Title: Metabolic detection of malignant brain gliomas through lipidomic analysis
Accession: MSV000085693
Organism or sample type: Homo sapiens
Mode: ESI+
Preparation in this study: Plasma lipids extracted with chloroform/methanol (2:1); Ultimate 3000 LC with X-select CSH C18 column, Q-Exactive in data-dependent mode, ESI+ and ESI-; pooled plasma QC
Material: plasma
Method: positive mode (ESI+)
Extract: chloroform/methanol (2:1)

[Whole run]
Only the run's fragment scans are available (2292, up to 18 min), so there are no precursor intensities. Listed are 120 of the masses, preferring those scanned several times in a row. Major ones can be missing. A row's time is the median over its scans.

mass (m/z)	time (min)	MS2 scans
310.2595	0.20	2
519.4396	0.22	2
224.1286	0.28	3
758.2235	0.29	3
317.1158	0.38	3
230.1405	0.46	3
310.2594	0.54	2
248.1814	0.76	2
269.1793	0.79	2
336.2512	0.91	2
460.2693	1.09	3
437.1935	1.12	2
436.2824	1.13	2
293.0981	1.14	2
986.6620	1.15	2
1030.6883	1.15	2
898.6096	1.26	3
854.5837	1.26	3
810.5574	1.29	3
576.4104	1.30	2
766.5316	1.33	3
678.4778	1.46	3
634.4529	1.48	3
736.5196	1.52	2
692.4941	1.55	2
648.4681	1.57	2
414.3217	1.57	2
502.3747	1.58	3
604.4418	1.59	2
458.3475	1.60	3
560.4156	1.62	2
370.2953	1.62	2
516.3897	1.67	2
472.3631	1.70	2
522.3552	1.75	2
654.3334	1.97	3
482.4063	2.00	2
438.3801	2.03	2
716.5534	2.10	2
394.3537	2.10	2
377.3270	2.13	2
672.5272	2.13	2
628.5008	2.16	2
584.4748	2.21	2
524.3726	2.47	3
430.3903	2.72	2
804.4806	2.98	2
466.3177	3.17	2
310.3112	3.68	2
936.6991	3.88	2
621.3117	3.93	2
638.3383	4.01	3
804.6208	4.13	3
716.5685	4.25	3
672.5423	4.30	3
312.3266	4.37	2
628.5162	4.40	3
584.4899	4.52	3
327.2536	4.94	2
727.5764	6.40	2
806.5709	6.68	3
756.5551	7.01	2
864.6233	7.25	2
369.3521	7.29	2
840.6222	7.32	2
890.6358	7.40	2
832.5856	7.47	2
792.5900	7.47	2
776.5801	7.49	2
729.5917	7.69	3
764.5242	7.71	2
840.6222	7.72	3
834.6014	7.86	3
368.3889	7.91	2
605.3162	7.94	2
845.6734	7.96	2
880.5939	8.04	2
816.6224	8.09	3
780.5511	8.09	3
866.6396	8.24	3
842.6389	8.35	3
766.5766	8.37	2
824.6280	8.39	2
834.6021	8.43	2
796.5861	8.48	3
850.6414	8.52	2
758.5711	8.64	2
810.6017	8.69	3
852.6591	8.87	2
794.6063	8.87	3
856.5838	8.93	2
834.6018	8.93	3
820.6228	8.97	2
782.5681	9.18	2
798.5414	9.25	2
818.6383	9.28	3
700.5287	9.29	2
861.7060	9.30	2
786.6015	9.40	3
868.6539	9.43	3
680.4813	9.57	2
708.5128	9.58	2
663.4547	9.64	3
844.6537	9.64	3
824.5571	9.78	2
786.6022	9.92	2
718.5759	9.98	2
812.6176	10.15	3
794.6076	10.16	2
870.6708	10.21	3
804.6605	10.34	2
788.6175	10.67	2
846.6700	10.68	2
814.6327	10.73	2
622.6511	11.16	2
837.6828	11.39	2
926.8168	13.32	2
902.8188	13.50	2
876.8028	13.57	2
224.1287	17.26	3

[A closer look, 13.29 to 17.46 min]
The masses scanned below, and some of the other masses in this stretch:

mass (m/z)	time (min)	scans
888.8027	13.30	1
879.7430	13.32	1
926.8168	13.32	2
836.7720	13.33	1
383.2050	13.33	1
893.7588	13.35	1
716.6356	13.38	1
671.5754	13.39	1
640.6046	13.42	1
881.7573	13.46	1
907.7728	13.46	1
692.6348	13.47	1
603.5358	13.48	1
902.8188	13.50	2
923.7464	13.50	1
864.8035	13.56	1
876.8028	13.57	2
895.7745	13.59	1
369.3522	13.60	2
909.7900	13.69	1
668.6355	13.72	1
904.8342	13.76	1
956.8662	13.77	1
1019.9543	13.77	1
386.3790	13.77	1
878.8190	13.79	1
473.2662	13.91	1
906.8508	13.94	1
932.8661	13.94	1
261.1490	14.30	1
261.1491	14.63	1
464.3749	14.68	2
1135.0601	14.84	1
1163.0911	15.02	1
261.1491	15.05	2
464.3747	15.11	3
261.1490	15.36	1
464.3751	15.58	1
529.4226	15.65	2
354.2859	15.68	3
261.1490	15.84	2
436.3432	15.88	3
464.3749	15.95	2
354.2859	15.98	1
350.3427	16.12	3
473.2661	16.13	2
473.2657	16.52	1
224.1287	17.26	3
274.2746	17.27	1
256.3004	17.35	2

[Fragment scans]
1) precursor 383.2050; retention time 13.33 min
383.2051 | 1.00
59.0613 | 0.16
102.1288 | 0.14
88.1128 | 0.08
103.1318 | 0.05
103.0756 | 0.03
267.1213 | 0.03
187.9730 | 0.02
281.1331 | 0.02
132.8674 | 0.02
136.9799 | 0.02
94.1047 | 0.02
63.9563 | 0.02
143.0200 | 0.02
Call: Ion formula probably C18H32NaO7+. A better scan would help confirm this.

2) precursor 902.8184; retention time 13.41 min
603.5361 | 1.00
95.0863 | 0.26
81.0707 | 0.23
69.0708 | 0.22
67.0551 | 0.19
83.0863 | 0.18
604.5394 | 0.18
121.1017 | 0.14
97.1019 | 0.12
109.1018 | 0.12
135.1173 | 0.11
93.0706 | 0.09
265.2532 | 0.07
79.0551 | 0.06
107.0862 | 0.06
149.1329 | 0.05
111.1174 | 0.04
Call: Level 3: TG 54:3 | C57H104O6 | [M+NH4]+.
Peaks:
  603.5361 = C39H71O4+
  265.2532 = C18H33O+
  149.1329 = C11H17+
  135.1173 = C10H15+
  121.1017 = C9H13+
  111.1174 = C8H15+
  109.1018 = C8H13+
  107.0862 = C8H11+
  97.1019 = C7H13+
  95.0863 = C7H11+
  93.0706 = C7H9+
  83.0863 = C6H11+
  81.0707 = C6H9+
  79.0551 = C6H7+
  69.0708 = C5H9+
  67.0551 = C5H7+

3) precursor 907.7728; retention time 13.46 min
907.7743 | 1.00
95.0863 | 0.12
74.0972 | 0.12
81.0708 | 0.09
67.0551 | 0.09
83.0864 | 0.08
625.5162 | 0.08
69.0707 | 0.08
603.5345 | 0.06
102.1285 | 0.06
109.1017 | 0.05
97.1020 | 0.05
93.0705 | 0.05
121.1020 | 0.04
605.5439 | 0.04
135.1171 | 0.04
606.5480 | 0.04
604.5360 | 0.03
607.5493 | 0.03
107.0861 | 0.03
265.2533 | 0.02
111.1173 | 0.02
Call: Appears at about the same time as scan 2, and the two masses fit one molecule, C57H104O6, as [M+NH4]+ there and [M+Na]+ here. So this ion is probably C57H104NaO6+.
Peaks:
  907.7743 = precursor
  607.5493 = C42H71O2+
  603.5345 = C37H72NaO4+
  265.2533 = C18H33O+
  135.1171 = C10H15+
  121.1020 = C9H13+
  111.1173 = C8H15+
  109.1017 = C8H13+
  107.0861 = C8H11+
  97.1020 = C7H13+
  95.0863 = C7H11+
  93.0705 = C7H9+
  83.0864 = C6H11+
  81.0708 = C6H9+
  69.0707 = C5H9+
  67.0551 = C5H7+

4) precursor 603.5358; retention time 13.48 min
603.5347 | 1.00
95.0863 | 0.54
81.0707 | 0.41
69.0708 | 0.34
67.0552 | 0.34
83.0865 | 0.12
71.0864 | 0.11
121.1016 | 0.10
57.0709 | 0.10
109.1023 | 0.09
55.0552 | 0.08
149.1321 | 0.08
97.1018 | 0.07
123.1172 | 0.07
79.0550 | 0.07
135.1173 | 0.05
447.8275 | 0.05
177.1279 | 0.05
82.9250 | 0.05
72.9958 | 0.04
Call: The ion is C39H71O4+. (p = 1.00). Class: Glycerolipids.
Peaks:
  603.5347 = precursor
  177.1279 = C12H17O+
  135.1173 = C10H15+
  123.1172 = C9H15+
  121.1016 = C9H13+
  109.1023 = C8H13+
  97.1018 = C7H13+
  95.0863 = C7H11+
  83.0865 = C6H11+
  81.0707 = C6H9+
  79.0550 = C6H7+
  71.0864 = C5H11+
  69.0708 = C5H9+
  67.0552 = C5H7+
  57.0709 = C4H9+
  55.0552 = C4H7+

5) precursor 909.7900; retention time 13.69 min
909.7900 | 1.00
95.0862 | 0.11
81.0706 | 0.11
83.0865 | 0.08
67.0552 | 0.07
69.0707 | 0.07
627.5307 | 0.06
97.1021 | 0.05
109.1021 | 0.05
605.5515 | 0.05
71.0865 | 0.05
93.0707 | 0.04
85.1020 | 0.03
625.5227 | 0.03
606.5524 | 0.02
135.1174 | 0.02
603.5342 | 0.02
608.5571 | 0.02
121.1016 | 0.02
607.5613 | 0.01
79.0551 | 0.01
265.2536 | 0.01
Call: Ion C57H106NaO6+, likely [M+Na]+ of C57H106O6; structure open. (p = 0.92).
Peaks:
  909.7900 = precursor
  625.5227 = C39H70NaO4+
  603.5342 = C37H72NaO4+
  265.2536 = C18H33O+
  135.1174 = C10H15+
  121.1016 = C9H13+
  109.1021 = C8H13+
  97.1021 = C7H13+
  95.0862 = C7H11+
  93.0707 = C7H9+
  85.1020 = C6H13+
  83.0865 = C6H11+
  81.0706 = C6H9+
  79.0551 = C6H7+
  71.0865 = C5H11+
  69.0707 = C5H9+
  67.0552 = C5H7+

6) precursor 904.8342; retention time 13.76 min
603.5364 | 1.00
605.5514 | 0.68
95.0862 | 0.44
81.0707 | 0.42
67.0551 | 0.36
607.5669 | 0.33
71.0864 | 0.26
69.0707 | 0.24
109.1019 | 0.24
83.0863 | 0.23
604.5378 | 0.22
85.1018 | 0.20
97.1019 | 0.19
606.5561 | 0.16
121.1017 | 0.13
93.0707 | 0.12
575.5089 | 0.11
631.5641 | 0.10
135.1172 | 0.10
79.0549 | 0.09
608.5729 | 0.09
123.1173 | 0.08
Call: Appears at about the same time as scan 5, and together they fit one molecule, C57H106O6, as [M+Na]+ there and [M+NH4]+ here. Level 3: TG 54:2 | C57H106O6 | [M+NH4]+.
Peaks:
  607.5669 = C39H75O4+
  605.5514 = C39H73O4+
  603.5364 = C39H71O4+
  575.5089 = C37H67O4+
  135.1172 = C10H15+
  123.1173 = C9H15+
  121.1017 = C9H13+
  109.1019 = C8H13+
  97.1019 = C7H13+
  95.0862 = C7H11+
  93.0707 = C7H9+
  85.1018 = C6H13+
  83.0863 = C6H11+
  81.0707 = C6H9+
  79.0549 = C6H7+
  71.0864 = C5H11+
  69.0707 = C5H9+
  67.0551 = C5H7+

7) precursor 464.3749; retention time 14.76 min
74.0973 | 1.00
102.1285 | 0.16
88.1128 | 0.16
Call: The ion is C28H50NO4+. (p = 0.98).
Peaks:
  102.1285 = C6H16N+
  88.1128 = C5H14N+
  74.0973 = C4H12N+

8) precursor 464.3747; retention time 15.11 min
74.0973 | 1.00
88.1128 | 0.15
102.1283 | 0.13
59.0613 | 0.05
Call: Ion formula probably C28H50NO4+. (p = 0.85).
Peaks:
  102.1283 = C6H16N+
  88.1128 = C5H14N+
  74.0973 = C4H12N+

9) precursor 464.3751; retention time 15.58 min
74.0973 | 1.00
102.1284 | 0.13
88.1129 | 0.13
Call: The ion is C28H50NO4+. (p = 0.98).
Peaks:
  102.1284 = C6H16N+
  88.1129 = C5H14N+
  74.0973 = C4H12N+

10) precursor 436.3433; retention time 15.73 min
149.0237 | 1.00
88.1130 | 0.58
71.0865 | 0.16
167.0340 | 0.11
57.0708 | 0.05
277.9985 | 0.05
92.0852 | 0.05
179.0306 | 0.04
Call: The ion is C26H46NO4+. (p = 1.00). Class: Benzene and substituted derivatives.
Peaks:
  167.0340 = C8H7O4+
  149.0237 = C8H5O3+
  71.0865 = C5H11+
  57.0708 = C4H9+

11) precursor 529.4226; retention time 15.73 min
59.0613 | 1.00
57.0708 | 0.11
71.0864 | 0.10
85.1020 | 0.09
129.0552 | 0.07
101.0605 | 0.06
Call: The ion is C29H57N2O6+. This ion alone may not settle the call. (p = 0.92).
Peaks:
  129.0552 = C6H9O3+
  101.0605 = C5H9O2+
  85.1020 = C6H13+
  71.0864 = C5H11+
  59.0613 = C2H7N2+
  57.0708 = C4H9+

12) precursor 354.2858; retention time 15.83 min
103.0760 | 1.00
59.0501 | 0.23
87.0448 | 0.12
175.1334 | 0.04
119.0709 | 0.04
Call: Ion C17H40NO6+, likely [M+NH4]+ of C17H36O6; structure open. (p = 0.95).
Candidates for C17H36O6 [M+NH4]+, with the chance of each:
  CCCCOCCOCCOCOCCOCCOCCCC 42%
  not listed 58%
Peaks:
  175.1334 = C9H19O3+
  119.0709 = C5H11O3+
  103.0760 = C5H11O2+
  87.0448 = C4H7O2+
  59.0501 = C3H7O+

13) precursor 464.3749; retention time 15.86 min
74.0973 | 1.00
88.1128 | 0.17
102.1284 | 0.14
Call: The ion is C28H50NO4+. (p = 0.98).
Peaks:
  102.1284 = C6H16N+
  88.1128 = C5H14N+
  74.0973 = C4H12N+

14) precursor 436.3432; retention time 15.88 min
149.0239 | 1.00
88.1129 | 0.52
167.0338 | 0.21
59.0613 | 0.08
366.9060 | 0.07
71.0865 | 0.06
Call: The ion is C26H46NO4+. (p = 1.00).
Peaks:
  149.0239 = C8H5O3+
  71.0865 = C5H11+

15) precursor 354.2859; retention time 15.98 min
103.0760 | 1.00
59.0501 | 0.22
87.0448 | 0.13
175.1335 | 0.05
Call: Ion C17H40NO6+, likely [M+NH4]+ of C17H36O6; structure open. (p = 0.95). Class: Organooxygen compounds.
Candidates for C17H36O6 [M+NH4]+, with the chance of each:
  CCCCOCCOCCOCOCCOCCOCCCC 42%
  not listed 58%
Peaks:
  175.1335 = C9H19O3+
  103.0760 = C5H11O2+
  87.0448 = C4H7O2+
  59.0501 = C3H7O+

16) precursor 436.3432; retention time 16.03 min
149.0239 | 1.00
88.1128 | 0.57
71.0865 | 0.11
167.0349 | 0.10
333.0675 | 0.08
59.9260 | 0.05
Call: The ion is C26H46NO4+. (p = 1.00).
Peaks:
  167.0349 = C8H7O4+
  149.0239 = C8H5O3+
  71.0865 = C5H11+

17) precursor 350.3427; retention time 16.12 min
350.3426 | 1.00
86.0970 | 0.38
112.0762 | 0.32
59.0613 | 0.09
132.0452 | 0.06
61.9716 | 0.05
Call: The ion is C23H44NO+. (p = 0.98).
Peaks:
  350.3426 = precursor
  112.0762 = C6H10NO+
  86.0970 = C5H12N+

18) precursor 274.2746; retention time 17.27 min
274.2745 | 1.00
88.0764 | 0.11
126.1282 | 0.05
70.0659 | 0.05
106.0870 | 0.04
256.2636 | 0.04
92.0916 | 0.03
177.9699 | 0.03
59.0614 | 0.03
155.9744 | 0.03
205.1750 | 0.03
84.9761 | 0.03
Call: The ion is C16H36NO2+. (p = 1.00).
Peaks:
  274.2745 = precursor
  126.1282 = C8H16N+
  106.0870 = C4H12NO2+
  88.0764 = C4H10NO+
  70.0659 = C4H8N+

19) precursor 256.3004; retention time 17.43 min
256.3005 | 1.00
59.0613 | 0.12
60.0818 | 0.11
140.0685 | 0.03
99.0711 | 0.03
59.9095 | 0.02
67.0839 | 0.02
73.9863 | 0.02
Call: The ion is C17H38N+.

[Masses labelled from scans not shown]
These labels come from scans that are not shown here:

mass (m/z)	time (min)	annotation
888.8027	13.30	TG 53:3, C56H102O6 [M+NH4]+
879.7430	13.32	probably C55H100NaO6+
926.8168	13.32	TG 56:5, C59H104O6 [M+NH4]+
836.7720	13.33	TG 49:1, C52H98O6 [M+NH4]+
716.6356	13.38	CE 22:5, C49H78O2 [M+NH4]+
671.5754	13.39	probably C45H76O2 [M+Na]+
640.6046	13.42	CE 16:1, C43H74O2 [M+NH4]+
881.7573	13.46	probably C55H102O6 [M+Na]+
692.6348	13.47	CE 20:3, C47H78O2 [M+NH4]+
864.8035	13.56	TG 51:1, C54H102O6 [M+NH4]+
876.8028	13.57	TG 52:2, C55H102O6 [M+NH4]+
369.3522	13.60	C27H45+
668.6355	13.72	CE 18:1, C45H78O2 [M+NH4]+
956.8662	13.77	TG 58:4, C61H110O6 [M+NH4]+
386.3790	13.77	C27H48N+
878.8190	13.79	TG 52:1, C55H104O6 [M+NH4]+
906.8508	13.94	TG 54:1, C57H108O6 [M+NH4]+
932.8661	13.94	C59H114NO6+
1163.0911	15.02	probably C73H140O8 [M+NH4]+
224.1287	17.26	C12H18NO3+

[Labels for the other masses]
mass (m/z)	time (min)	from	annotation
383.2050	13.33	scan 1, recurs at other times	tentatively C18H32NaO7+ (perhaps background, or a peak's tail)
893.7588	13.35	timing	probably [M+Na]+ of the molecule that gives 888.8027 (TG 53:3)
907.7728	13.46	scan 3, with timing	probably [M+Na]+ of the molecule that gives 902.8188 (TG 54:3)
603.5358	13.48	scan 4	C39H71O4+
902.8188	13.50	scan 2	TG 54:3, C57H104O6 [M+NH4]+
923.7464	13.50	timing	probably [M+K]+ of the molecule that gives 902.8188 (TG 54:3)
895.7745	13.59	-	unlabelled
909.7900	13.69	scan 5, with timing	probably [M+Na]+ of the molecule that gives 904.8342 (TG 54:2)
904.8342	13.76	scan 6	TG 54:2, C57H106O6 [M+NH4]+
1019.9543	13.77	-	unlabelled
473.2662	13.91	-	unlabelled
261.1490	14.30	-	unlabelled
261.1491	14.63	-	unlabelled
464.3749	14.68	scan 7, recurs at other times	C28H50NO4+ (perhaps background, or a peak's tail)
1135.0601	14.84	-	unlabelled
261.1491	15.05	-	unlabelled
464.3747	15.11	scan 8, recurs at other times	tentatively C28H50NO4+ (perhaps background, or a peak's tail)
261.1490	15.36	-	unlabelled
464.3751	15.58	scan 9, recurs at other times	C28H50NO4+ (perhaps background, or a peak's tail)
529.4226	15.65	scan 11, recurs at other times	probably C29H57N2O6+ (perhaps background, or a peak's tail)
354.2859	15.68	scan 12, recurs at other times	probably C17H36O6 [M+NH4]+ (perhaps background, or a peak's tail)
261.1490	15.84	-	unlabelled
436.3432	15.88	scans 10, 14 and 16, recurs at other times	C26H46NO4+ (perhaps background, or a peak's tail)
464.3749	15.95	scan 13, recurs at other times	C28H50NO4+ (perhaps background, or a peak's tail)
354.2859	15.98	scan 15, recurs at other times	probably C17H36O6 [M+NH4]+ (perhaps background, or a peak's tail)
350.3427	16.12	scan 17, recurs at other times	C23H44NO+ (perhaps background, or a peak's tail)
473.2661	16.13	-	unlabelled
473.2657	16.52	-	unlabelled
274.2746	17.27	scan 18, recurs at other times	C16H36NO2+ (perhaps background, or a peak's tail)
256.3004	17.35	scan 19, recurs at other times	probably C17H38N+ (perhaps background, or a peak's tail)

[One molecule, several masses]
- At 13.30 min, 2 masses probably come from one molecule, TG 53:3 (C56H102O6): 888.8027 [M+NH4]+ and 893.7588 [M+Na]+.
- At 13.50 min, 3 masses probably come from one molecule, TG 54:3 (C57H104O6): 902.8188 [M+NH4]+, 907.7728 [M+Na]+ and 923.7464 [M+K]+.
- At 13.76 min, 2 masses probably come from one molecule, TG 54:2 (C57H106O6): 904.8342 [M+NH4]+ and 909.7900 [M+Na]+.